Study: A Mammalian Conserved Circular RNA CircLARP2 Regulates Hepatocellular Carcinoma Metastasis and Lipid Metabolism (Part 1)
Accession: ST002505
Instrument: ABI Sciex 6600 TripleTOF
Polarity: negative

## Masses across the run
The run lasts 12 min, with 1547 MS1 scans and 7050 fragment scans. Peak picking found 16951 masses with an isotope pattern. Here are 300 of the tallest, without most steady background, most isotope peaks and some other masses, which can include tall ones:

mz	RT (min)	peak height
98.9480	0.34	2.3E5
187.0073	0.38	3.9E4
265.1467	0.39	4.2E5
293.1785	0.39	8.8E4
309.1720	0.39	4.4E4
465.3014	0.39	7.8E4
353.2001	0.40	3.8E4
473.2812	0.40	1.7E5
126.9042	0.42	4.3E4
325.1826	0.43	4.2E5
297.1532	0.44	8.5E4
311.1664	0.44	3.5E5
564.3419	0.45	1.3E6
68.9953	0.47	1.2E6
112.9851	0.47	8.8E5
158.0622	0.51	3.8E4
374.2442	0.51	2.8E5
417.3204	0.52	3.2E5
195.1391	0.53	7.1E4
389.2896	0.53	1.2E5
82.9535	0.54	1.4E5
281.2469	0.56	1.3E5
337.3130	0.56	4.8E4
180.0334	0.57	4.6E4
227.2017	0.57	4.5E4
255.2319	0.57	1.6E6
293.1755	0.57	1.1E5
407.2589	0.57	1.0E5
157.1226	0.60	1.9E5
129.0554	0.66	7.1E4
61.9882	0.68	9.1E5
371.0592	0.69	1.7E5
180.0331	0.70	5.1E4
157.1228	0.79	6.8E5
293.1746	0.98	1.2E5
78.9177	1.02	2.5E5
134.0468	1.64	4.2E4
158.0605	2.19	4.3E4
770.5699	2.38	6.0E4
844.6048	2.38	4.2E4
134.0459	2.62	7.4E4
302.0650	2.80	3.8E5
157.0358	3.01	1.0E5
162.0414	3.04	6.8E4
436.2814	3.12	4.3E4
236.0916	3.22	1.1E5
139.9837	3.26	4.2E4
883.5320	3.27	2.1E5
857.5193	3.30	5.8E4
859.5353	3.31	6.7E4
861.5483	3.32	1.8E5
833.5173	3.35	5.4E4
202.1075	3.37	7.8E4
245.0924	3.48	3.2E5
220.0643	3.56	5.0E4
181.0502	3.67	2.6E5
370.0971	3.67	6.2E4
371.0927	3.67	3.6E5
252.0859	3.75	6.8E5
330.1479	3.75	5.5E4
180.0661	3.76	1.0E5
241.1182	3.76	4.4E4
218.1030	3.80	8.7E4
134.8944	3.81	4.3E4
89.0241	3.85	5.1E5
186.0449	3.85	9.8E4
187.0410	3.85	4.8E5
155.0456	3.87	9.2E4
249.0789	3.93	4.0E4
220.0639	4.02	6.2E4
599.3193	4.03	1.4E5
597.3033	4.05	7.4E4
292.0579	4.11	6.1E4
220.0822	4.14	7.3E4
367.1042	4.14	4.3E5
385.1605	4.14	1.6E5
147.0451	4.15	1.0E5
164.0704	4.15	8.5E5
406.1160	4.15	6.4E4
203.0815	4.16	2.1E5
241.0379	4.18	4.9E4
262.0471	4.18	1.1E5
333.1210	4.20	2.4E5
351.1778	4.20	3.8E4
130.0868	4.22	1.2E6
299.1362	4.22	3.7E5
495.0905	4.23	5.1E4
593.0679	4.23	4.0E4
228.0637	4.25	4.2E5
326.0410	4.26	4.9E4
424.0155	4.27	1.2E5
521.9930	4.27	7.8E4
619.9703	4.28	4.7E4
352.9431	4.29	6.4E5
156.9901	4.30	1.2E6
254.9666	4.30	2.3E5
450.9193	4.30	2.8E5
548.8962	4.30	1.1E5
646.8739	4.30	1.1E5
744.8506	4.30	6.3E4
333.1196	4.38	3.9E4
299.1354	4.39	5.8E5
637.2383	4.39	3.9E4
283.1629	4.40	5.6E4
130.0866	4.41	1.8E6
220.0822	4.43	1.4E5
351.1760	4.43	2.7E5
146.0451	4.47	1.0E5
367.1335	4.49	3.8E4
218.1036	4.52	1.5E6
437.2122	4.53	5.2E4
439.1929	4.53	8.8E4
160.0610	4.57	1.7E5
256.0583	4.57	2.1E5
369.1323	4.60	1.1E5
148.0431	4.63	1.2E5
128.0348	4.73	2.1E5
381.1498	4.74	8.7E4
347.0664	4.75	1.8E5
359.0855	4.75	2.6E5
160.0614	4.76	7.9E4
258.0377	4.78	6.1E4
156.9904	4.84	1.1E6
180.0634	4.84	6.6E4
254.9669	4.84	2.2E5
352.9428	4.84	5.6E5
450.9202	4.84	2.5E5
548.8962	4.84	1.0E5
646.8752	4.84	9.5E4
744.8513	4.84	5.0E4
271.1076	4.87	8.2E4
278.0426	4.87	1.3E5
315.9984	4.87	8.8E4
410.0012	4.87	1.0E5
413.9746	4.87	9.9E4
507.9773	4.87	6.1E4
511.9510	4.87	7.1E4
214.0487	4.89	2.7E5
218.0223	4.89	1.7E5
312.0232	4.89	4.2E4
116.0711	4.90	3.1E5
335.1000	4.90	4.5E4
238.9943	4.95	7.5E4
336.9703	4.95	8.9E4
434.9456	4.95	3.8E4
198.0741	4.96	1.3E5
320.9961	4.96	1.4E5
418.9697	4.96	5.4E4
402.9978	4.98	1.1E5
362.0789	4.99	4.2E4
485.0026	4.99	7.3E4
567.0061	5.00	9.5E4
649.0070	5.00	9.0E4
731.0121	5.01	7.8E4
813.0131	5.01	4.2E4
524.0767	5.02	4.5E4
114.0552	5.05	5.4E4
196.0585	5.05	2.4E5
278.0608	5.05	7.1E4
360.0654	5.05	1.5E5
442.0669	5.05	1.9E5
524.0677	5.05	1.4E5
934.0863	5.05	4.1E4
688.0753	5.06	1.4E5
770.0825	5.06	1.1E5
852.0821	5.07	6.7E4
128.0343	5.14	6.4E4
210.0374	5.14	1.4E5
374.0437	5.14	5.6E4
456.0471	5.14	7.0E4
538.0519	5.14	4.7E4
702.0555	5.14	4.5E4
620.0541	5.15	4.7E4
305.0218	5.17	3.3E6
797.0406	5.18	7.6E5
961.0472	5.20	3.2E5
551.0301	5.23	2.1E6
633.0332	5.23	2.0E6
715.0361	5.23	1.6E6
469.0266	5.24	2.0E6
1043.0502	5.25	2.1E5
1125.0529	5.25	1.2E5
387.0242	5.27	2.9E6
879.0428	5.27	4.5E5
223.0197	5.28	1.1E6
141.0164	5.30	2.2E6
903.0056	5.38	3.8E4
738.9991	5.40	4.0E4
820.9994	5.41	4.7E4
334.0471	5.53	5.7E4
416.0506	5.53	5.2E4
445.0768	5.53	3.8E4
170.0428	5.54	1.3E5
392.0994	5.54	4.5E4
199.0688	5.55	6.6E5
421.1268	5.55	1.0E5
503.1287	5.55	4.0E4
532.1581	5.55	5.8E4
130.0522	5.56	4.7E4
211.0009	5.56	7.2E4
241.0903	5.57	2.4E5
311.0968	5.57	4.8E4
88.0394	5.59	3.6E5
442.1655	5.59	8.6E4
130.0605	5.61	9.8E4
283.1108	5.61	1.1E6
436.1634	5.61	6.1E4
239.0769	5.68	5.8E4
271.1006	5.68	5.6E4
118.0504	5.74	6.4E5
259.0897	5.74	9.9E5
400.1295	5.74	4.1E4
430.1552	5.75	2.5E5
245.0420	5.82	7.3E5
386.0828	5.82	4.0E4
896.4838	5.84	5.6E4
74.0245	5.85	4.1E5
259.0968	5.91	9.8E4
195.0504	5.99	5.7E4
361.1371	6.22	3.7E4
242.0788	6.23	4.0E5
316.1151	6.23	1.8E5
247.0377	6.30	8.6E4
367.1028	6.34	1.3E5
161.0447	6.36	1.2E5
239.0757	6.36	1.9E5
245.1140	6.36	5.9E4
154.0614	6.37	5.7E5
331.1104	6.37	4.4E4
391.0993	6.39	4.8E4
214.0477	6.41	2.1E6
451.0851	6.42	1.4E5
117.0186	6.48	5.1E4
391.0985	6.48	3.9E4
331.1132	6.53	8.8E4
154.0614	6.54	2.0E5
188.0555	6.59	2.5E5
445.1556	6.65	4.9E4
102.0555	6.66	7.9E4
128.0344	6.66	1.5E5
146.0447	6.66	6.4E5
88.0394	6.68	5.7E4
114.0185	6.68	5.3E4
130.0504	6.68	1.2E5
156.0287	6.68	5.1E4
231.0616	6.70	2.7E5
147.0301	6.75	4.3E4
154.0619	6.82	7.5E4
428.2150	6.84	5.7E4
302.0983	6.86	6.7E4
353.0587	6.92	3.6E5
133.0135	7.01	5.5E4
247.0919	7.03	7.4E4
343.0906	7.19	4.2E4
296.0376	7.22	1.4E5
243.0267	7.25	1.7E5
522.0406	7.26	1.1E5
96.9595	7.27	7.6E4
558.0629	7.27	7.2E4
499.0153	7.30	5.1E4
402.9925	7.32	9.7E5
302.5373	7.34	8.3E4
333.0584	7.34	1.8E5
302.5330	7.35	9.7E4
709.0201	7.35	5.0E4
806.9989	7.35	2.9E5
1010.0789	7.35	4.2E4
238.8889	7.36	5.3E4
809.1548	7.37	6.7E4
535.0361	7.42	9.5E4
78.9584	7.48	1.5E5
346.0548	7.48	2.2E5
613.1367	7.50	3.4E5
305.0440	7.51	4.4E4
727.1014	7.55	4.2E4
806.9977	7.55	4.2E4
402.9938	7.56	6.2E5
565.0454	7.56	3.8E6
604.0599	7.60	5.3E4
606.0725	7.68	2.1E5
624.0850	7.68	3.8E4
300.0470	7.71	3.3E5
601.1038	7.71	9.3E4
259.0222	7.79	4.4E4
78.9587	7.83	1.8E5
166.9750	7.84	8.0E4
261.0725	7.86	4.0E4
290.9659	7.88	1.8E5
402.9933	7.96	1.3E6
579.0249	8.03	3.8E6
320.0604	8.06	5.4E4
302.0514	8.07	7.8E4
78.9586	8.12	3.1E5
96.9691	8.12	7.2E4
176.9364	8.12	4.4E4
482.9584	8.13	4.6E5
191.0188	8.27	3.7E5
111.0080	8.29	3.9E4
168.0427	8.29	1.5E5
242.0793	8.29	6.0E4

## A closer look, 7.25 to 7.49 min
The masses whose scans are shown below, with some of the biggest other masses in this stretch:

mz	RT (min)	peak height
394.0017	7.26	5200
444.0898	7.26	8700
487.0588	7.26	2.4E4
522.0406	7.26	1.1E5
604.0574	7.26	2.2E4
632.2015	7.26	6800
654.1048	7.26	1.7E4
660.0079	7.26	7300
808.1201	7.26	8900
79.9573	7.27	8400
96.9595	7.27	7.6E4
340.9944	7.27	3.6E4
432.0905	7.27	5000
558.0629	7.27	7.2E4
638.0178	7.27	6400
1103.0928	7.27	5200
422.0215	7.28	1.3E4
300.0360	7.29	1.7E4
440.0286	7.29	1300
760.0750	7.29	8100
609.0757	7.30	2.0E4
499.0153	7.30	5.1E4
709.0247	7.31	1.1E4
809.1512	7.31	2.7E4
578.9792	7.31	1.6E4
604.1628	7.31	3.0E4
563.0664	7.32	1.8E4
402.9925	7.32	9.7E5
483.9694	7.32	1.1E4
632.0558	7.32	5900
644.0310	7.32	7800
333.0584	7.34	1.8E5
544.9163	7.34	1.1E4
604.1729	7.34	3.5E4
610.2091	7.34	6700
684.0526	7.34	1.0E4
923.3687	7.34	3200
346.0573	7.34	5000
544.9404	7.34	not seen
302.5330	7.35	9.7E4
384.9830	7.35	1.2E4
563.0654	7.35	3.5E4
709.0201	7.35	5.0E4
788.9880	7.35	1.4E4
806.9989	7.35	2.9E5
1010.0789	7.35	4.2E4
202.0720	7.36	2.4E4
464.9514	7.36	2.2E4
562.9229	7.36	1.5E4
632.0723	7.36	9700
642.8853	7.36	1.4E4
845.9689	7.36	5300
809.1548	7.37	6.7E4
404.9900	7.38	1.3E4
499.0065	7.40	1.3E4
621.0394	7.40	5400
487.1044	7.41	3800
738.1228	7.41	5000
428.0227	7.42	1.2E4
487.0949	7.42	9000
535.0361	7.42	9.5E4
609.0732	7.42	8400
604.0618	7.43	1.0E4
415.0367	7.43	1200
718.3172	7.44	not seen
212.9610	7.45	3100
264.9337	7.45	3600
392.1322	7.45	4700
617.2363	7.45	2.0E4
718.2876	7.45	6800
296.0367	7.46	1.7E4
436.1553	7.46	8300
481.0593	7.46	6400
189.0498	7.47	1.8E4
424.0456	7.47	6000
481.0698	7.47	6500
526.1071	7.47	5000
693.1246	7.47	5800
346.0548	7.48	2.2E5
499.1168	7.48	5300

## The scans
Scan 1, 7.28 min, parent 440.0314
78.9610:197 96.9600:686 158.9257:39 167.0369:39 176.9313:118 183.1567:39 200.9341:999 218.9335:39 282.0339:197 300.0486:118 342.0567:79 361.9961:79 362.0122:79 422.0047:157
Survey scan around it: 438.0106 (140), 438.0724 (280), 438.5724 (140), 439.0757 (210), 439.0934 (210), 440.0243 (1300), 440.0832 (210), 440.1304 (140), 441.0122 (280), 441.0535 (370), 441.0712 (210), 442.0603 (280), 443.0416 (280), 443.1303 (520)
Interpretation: Best ion formula, uncertain: C10H20NO14P2-. This ion alone may not settle the call. Confidence 0.73.
Peaks:
300.0486: C8H15NO9P-
200.9341: C2H3O7P2-

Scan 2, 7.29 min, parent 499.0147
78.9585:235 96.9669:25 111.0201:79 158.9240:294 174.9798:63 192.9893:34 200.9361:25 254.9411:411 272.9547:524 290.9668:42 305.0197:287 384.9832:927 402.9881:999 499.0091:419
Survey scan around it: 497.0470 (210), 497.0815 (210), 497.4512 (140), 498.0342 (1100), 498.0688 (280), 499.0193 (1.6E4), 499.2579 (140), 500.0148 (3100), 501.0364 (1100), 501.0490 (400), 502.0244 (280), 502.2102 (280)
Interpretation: Reads as inorganic or metal-containing ion. Confidence 0.80.

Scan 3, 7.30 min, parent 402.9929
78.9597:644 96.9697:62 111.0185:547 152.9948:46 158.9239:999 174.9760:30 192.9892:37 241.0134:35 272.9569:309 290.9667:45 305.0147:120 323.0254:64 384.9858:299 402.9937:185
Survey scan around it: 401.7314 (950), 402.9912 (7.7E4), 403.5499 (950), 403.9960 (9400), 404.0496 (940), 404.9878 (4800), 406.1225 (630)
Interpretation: Level 2: Uridine 5'-diphosphate | C9H14N2O12P2 | [M-H]- | O1C(COP(=O)(O)OP(=O)(O)O)C(O)C(O)C1n1ccc(=O)[nH]c1=O. Class: Nucleosides, nucleotides, and analogues / Pyrimidine nucleotides.
Peaks:
402.9937: C9H13N2O12P2- (precursor)
384.9858: C9H11N2O11P2- (H2O lost)
192.9892: C5H6O6P-
111.0185: C4H3N2O2-
96.9697: H2O4P- dihydrogen phosphate
78.9597: O3P- metaphosphate

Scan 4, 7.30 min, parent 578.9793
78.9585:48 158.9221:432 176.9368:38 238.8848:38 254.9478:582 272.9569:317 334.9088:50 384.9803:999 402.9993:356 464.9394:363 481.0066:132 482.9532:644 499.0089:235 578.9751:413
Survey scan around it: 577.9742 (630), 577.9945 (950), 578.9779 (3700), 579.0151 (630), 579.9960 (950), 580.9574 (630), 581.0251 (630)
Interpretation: Reads as inorganic or metal-containing ion. Confidence 0.80.

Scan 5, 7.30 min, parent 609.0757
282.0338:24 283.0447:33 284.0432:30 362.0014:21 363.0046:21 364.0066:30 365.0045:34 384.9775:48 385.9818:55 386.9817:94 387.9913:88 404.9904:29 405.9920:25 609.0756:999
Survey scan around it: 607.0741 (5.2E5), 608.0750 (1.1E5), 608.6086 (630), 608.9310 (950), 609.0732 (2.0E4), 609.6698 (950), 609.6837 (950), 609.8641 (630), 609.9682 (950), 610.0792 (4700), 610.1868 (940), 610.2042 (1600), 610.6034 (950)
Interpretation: Best ion formula, uncertain: C17H27N2O18P2-. This ion alone may not settle the call. Confidence 0.69.
Peaks:
609.0756: C17H27N2O18P2- (precursor)
387.9913: C9H11NO14P-

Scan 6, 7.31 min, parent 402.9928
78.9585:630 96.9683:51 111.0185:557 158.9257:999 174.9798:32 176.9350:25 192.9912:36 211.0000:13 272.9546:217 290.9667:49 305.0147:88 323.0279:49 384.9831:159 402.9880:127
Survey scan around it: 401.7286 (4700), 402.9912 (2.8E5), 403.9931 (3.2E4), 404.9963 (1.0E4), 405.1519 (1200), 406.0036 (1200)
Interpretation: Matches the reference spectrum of Uridine 5'-diphosphate. Formula C9H14N2O12P2, ion [M-H]-, structure O=c1ccn(C2OC(COP(=O)(O)OP(=O)(O)O)C(O)C2O)c(=O)[nH]1. Compound class: Nucleosides, nucleotides, and analogues > Pyrimidine nucleotides.
Peaks:
384.9831: C9H11N2O11P2- (H2O lost)
323.0279: C9H12N2O9P- (HPO3 lost)
192.9912: C5H6O6P-
174.9798: C5H4O5P-
111.0185: C4H3N2O2-
96.9683: H2O4P- dihydrogen phosphate
78.9585: O3P- metaphosphate

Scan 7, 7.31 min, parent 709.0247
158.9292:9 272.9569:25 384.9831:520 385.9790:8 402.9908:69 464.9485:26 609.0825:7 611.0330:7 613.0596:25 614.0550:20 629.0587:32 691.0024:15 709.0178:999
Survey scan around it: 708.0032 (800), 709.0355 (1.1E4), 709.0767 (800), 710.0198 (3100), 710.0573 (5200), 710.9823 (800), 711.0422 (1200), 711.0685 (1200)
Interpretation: C18H24N4O20P3-; most likely C18H25N4O20P3 as [M-H]-. No structure assigned. Confidence 0.84. Likely class: Pyrimidine nucleotides.
Structure candidates for C18H25N4O20P3 [M-H]-, most likely first:
O=c1ccn(C2OC(COP(=O)(O)OP(=O)(O)OP(=O)(O)OCC3OC(n4ccc(=O)[nH]c4=O)C(O)C3O)C(O)C2O)c(=O)[nH]1 0.28
O=c1ccn(C2OC(COP(=O)(O)OC3C(COP(=O)(O)O)OC(n4ccc(=O)[nH]c4=O)C3O)C(OP(=O)(O)O)C2O)c(=O)[nH]1 0.15
O=c1ccn(C2OC(COP(=O)(OCC3OC(n4ccc(=O)[nH]c4=O)C(O)C3O)OP(=O)(O)OP(=O)(O)O)C(O)C2O)c(=O)[nH]1 0.10
O=c1ccn(C2OC(COP(=O)(O)OC3C(CO)OC(n4ccc(=O)[nH]c4=O)C3OP(=O)(O)OP(=O)(O)O)C(O)C2O)c(=O)[nH]1 0.06
O=c1ccn(C2OC(COP(=O)(O)OP(=O)(O)OC3C(COP(=O)(O)O)OC(n4ccc(=O)[nH]c4=O)C3O)C(O)C2O)c(=O)[nH]1 (in silico) 0.04
other 0.37
Peaks:
709.0178: C18H24N4O20P3- (precursor)
613.0596: C18H23N4O16P2- (HO4P lost)

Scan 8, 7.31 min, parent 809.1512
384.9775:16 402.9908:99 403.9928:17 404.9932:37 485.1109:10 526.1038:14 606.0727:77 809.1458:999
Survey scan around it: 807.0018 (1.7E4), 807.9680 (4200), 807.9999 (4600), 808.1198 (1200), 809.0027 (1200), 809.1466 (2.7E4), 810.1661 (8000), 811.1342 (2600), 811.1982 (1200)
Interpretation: Best ion formula, uncertain: C25H39N4O22P2-. Confidence 0.69.
Structure candidates for C25H40N4O22P2 [M-H]-, most likely first:
CC(=O)NC1C(OC2C(O)C(CO)OC(OP(=O)(O)OP(=O)(O)OCC3OC(n4ccc(=O)[nH]c4=O)C(O)C3O)C2NC(C)=O)OC(CO)C(O)C1O 0.24
CC(=O)NC1C(OC2C(CO)OC(OP(=O)(O)OP(=O)(O)OCC3OC(n4ccc(=O)[nH]c4=O)C(O)C3O)C(NC(C)=O)C2O)OC(CO)C(O)C1O 0.18
other 0.58
Peaks:
809.1458: C25H39N4O22P2- (precursor)
606.0727: C17H26N3O17P2-

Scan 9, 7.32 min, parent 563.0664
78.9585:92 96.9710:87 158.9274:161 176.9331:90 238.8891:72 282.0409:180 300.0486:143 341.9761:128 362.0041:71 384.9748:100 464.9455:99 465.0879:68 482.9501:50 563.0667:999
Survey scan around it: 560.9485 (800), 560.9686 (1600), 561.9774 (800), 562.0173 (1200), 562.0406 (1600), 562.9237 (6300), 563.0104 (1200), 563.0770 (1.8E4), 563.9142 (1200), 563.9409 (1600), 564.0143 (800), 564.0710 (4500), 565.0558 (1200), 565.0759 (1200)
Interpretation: C16H25N2O16P2-; most likely C16H26N2O16P2 as [M-H]-. No structure assigned. Confidence 0.75.
Peaks:
563.0667: C16H25N2O16P2- (precursor)
282.0409: C15H8NO5-
78.9585: O3P-

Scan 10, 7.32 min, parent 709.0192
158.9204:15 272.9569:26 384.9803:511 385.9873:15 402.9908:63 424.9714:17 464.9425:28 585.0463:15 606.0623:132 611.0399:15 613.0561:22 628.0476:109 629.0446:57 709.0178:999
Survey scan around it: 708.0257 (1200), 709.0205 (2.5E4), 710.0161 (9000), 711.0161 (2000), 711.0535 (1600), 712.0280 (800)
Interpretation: C18H24N4O20P3-; most likely C18H25N4O20P3 as [M-H]-. No structure assigned. Confidence 0.78. Likely class: Pyrimidine nucleotides.
Structure candidates for C18H25N4O20P3 [M-H]-, most likely first:
O=c1ccn(C2OC(COP(=O)(O)OP(=O)(O)OP(=O)(O)OCC3OC(n4ccc(=O)[nH]c4=O)C(O)C3O)C(O)C2O)c(=O)[nH]1 0.28
O=c1ccn(C2OC(COP(=O)(O)OC3C(COP(=O)(O)O)OC(n4ccc(=O)[nH]c4=O)C3O)C(OP(=O)(O)O)C2O)c(=O)[nH]1 0.15
O=c1ccn(C2OC(COP(=O)(OCC3OC(n4ccc(=O)[nH]c4=O)C(O)C3O)OP(=O)(O)OP(=O)(O)O)C(O)C2O)c(=O)[nH]1 0.10
O=c1ccn(C2OC(COP(=O)(O)OC3C(CO)OC(n4ccc(=O)[nH]c4=O)C3OP(=O)(O)OP(=O)(O)O)C(O)C2O)c(=O)[nH]1 0.06
O=c1ccn(C2OC(COP(=O)(O)OP(=O)(O)OC3C(COP(=O)(O)O)OC(n4ccc(=O)[nH]c4=O)C3O)C(O)C2O)c(=O)[nH]1 (in silico) 0.04
other 0.37
Peaks:
709.0178: C18H24N4O20P3- (precursor)
613.0561: C18H23N4O16P2- (HO4P lost)

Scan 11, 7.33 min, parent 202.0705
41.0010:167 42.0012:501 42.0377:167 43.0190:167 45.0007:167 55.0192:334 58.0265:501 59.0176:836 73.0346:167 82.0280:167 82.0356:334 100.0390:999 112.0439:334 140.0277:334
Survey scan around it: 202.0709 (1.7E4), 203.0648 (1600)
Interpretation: The ion is C8H12NO5-. This scan alone may not settle the call. Some main peaks are unassigned, so the spectrum may be mixed.

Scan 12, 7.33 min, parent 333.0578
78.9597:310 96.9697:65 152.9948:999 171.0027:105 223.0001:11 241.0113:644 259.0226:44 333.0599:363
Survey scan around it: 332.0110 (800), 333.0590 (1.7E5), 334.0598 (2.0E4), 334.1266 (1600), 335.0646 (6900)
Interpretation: C9H18O11P-; most likely C9H19O11P as [M-H]-. No structure assigned. Confidence 1.00. Likely class: Glycerophospholipids.
Structure candidates for C9H19O11P [M-H]-, most likely first:
Glycerylphosphoinositol, O=P(O)(OCC(O)CO)OC1C(O)C(O)C(O)C(O)C1O 0.49
O=P(O)(OCC(O)CO)OC1OC(CO)C(O)C(O)C1O 0.07
O=P(O)(OC(CO)CO)OC1C(O)C(O)C(O)C(O)C1O (in silico) 0.03
other 0.41
Peaks:
333.0599: C9H18O11P- (precursor)
259.0226: C6H12O9P- (C3H6O2 lost)
241.0113: C6H10O8P- (C3H8O3 lost)
152.9948: C3H6O5P-
96.9697: H2O4P-
78.9597: O3P-

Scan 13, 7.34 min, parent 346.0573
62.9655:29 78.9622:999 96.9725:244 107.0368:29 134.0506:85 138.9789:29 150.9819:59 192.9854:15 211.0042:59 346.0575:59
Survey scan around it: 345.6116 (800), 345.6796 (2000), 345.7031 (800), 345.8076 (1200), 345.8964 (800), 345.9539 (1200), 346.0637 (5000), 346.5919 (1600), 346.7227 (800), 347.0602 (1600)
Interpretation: Neutral formula C10H14N5O7P ([M-H]-); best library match adenosine 5'-monophosphate, SMILES Nc1ncnc2c1ncn2C1OC(COP(=O)(O)O)C(O)C1O. Could also be 3'-AMP (Nc1ncnc2c1ncn2C1OC(CO)C(OP(=O)(O)O)C1O). (Nucleosides, nucleotides, and analogues / Purine nucleotides).
Peaks:
346.0575: C10H13N5O7P- (precursor)
138.9789: C2H4O5P-

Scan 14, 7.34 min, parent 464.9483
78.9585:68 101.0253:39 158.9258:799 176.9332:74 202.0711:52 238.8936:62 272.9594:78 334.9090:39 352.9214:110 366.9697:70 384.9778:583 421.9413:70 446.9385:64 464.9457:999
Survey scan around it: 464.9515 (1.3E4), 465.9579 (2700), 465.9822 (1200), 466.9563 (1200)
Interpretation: Reads as inorganic or metal-containing ion. Confidence 0.80.

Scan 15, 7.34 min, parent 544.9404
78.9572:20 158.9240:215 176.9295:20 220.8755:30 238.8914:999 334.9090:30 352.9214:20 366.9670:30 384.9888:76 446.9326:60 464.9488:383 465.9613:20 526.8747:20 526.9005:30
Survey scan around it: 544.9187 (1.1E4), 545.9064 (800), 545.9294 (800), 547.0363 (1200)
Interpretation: Reads as inorganic or metal-containing ion. Confidence 0.80.

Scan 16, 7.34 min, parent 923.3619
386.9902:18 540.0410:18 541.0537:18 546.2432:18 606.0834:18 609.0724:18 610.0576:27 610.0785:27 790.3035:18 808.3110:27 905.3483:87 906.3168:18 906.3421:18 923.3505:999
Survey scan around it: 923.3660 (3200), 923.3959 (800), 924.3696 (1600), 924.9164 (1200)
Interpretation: Neutral losses: NH3 to 906.3421, H2O to 905.3483.

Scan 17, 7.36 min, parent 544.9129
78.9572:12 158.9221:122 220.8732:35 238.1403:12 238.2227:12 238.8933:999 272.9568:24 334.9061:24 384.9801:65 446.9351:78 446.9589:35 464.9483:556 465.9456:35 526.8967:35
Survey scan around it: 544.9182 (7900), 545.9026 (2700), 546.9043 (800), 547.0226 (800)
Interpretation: Reads as inorganic or metal-containing ion. Confidence 0.80.

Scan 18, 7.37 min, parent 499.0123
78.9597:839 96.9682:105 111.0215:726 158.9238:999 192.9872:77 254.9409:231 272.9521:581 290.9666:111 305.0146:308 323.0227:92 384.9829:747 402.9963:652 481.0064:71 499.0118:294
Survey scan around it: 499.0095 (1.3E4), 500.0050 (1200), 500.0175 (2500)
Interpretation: Reads as inorganic or metal-containing ion. Confidence 0.80.

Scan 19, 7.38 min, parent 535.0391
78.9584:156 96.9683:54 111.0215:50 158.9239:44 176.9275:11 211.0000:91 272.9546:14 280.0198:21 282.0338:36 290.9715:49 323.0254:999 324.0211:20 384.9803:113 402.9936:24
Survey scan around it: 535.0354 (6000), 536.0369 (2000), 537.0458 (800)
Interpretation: The ion is C14H21N2O16P2-. Confidence 1.00. Likely class: Pyrimidine nucleotides.
Peaks:
323.0254: C10H11O12-
111.0215: C2H8O3P-
96.9683: H2O4P-
78.9584: O3P-

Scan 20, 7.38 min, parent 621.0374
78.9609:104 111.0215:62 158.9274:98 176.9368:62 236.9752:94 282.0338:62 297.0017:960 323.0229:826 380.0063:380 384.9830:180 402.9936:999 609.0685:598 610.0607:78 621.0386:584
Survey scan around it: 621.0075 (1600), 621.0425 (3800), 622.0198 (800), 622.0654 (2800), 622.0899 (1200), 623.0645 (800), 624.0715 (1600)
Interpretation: C17H23N2O19P2-; most likely C17H24N2O19P2 as [M-H]-. No structure assigned. This scan alone may not settle the call. Confidence 0.79.
Structure candidates for C17H24N2O19P2 [M-H]-, most likely first:
CC(=O)OC1C(OP(=O)(O)OP(=O)(O)OCC2OC(n3ccc(=O)[nH]c3=O)C(O)C2O)OC(C(=O)O)C(O)C1O (in silico) 0.06
CC(=O)OC1C(C(=O)O)OC(OP(=O)(O)OP(=O)(O)OCC2OC(n3ccc(=O)[nH]c3=O)C(O)C2O)C(O)C1O (in silico) 0.05
other 0.89
Peaks:
621.0386: C17H23N2O19P2- (precursor)
111.0215: C2H8O3P-

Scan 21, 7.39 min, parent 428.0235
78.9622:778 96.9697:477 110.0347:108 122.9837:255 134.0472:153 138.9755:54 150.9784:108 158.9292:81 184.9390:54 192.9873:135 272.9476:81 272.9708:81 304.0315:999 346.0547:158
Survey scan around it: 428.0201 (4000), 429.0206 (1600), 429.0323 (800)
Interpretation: The ion is C11H16N3O11P2-.

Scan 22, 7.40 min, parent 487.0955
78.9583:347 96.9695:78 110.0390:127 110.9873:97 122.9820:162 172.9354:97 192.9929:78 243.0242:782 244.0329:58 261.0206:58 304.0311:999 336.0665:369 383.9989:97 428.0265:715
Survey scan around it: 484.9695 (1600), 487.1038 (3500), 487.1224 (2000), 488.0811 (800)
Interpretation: Formula C14H26N4O11P2, ion [M-H]-. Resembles Citicoline (O(CC[N+](C)(C)C)P(=O)([O-])OP(=O)(O)OCC1OC(n2ccc(N)nc2=O)C(O)C1O) but not peak for peak; possibly an isomer. Belongs to Pyrimidine nucleotides.
Peaks:
428.0265: C11H16N3O11P2- (C3H9N lost)
383.9989: C9H12N3O10P2-
96.9695: H2O4P-
78.9583: O3P-

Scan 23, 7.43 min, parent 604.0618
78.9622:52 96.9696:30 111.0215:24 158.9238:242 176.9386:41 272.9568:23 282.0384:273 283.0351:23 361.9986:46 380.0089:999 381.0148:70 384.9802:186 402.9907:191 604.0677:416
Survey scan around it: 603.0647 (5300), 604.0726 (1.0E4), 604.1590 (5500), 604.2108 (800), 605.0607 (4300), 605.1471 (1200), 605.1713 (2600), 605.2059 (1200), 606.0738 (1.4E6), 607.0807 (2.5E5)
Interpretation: The ion is C17H24N3O17P2-. Confidence 0.96. Likely class: Pyrimidine nucleotides. This scan alone may not settle the call.

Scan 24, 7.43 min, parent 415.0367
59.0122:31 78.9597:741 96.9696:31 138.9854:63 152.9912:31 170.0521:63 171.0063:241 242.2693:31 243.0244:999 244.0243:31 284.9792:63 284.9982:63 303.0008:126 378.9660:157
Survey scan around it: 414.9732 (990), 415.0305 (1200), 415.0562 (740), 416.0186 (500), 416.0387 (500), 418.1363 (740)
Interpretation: Ranked ion formulas (unconfirmed): C16H16ClN2O7S- 0.09.

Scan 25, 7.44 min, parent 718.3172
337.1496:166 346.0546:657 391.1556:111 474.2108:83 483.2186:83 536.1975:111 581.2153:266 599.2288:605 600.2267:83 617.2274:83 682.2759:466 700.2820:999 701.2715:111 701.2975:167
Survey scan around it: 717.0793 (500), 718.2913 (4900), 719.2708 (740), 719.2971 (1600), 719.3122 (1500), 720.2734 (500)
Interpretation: Ranked ion formulas (unconfirmed): C33H53NO14P- 0.09.

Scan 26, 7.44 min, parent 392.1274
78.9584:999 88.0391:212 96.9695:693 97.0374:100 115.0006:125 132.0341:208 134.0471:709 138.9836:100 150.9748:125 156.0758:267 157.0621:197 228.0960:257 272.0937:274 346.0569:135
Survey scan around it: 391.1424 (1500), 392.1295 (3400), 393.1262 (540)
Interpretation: Fragments with one fitting formula: 88.0391 C3H6NO2-.

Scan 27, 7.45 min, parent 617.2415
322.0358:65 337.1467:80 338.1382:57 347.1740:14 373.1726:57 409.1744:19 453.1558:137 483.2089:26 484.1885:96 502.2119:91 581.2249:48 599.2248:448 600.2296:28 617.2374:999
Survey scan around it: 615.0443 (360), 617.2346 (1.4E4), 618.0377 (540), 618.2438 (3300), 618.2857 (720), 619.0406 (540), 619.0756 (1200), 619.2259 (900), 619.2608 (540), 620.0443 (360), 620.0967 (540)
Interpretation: Neutral losses: 2 H2O to 581.2249. Ranked ion formulas (unconfirmed): C28H42O13P- 0.08.

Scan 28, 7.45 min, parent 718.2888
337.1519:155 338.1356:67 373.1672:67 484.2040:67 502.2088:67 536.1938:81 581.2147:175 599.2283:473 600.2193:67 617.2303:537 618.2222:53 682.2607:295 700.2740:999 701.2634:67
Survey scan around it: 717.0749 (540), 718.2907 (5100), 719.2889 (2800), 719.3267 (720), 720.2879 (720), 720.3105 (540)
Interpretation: Ranked ion formulas (unconfirmed): C39H44NO12- 0.14.

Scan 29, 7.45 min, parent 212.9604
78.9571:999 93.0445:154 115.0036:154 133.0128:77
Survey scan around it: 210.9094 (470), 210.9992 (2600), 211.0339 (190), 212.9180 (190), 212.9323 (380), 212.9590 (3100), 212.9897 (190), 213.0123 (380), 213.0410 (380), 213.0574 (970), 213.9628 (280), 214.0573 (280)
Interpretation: Reads as inorganic or metal-containing ion. This scan alone may not settle the call. Confidence 0.78.

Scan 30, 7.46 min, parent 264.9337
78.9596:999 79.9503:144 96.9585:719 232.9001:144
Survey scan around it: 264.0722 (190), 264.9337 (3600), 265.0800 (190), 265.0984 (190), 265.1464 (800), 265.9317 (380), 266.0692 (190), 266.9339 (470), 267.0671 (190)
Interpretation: Reads as inorganic or metal-containing ion. Confidence 0.80.

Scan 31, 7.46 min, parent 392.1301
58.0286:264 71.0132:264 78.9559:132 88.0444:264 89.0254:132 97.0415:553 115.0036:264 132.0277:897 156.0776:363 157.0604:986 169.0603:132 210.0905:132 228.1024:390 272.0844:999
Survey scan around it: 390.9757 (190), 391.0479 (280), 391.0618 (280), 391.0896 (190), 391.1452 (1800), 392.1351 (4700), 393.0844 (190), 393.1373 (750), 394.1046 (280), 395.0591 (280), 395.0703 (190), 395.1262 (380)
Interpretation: Fragments with one fitting formula: 115.0036 C4H3O4-, 97.0415 C4H5N2O-, 71.0132 C3H3O2-, 58.0286 C2H4NO-.

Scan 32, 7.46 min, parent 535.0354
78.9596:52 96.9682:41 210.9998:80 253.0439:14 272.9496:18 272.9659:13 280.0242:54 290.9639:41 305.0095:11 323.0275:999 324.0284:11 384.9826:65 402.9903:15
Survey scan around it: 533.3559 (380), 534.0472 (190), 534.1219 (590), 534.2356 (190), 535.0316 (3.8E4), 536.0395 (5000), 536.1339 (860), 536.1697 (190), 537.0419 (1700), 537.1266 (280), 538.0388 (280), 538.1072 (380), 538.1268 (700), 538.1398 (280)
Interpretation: The ion is C14H21N2O16P2-. Confidence 1.00. Likely class: Pyrimidine nucleotides.
Peaks:
280.0242: C8H11NO8P-
96.9682: H2O4P-
78.9596: O3P-

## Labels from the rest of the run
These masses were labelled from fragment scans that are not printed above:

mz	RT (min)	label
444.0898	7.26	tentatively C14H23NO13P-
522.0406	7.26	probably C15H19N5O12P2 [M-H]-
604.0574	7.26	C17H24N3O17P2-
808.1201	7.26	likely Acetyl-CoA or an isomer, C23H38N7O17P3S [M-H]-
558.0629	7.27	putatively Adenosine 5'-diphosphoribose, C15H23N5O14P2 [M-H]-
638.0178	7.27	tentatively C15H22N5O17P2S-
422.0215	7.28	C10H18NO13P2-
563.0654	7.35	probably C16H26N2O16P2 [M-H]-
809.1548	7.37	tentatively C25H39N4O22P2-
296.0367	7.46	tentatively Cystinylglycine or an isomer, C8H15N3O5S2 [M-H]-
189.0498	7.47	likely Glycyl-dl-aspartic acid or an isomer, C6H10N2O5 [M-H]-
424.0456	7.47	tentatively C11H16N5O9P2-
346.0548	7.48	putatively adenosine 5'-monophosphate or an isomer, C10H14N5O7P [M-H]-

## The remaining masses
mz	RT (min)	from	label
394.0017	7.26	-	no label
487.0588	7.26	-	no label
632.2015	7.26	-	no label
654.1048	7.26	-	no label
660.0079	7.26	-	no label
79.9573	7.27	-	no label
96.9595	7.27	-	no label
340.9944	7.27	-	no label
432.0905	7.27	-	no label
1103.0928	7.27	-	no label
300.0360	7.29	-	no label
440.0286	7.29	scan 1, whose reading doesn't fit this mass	no label
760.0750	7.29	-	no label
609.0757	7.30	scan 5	tentatively C17H27N2O18P2-
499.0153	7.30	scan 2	probably an inorganic or metal-containing ion
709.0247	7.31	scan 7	probably C18H25N4O20P3 [M-H]-
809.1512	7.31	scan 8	tentatively C25H39N4O22P2-
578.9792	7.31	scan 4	probably an inorganic or metal-containing ion
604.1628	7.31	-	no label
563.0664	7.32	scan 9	probably C16H26N2O16P2 [M-H]-
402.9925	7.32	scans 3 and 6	putatively Uridine 5'-diphosphate, C9H14N2O12P2 [M-H]-
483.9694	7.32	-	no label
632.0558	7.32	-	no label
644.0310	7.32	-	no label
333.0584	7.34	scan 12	probably C9H19O11P [M-H]-
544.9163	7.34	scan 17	probably an inorganic or metal-containing ion
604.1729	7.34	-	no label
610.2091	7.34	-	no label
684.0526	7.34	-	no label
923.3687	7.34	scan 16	no label
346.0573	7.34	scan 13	putatively adenosine 5'-monophosphate or an isomer, C10H14N5O7P [M-H]-
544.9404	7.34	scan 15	probably an inorganic or metal-containing ion (not in the survey scan, so doubtful)
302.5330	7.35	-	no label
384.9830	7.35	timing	probably [M-H-H2O]- of the molecule that gives 402.9925 (putatively Uridine 5'-diphosphate)
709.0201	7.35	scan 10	probably C18H25N4O20P3 [M-H]-
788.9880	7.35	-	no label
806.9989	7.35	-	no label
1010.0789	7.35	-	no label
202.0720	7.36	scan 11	probably C8H12NO5- (the spectrum may be mixed)
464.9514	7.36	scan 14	probably an inorganic or metal-containing ion
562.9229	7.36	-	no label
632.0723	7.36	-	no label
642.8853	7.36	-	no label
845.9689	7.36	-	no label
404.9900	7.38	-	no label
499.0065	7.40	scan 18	probably an inorganic or metal-containing ion
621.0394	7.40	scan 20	probably C17H24N2O19P2 [M-H]-
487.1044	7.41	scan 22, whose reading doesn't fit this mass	no label
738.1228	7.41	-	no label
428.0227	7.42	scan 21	probably C11H16N3O11P2-
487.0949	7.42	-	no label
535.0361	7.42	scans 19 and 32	C14H21N2O16P2-
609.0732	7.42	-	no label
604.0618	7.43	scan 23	probably C17H24N3O17P2-
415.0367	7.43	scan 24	no label
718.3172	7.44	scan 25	no label
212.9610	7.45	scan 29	probably an inorganic or metal-containing ion
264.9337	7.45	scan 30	probably an inorganic or metal-containing ion
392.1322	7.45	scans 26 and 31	no label
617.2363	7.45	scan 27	no label
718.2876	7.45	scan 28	no label
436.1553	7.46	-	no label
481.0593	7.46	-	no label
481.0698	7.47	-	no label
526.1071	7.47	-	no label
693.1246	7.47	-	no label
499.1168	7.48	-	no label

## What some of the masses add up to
- At 7.32 min, 2 masses probably come from one molecule, putatively Uridine 5'-diphosphate (C9H14N2O12P2): 402.9925 [M-H]- and 384.9830 [M-H-H2O]-.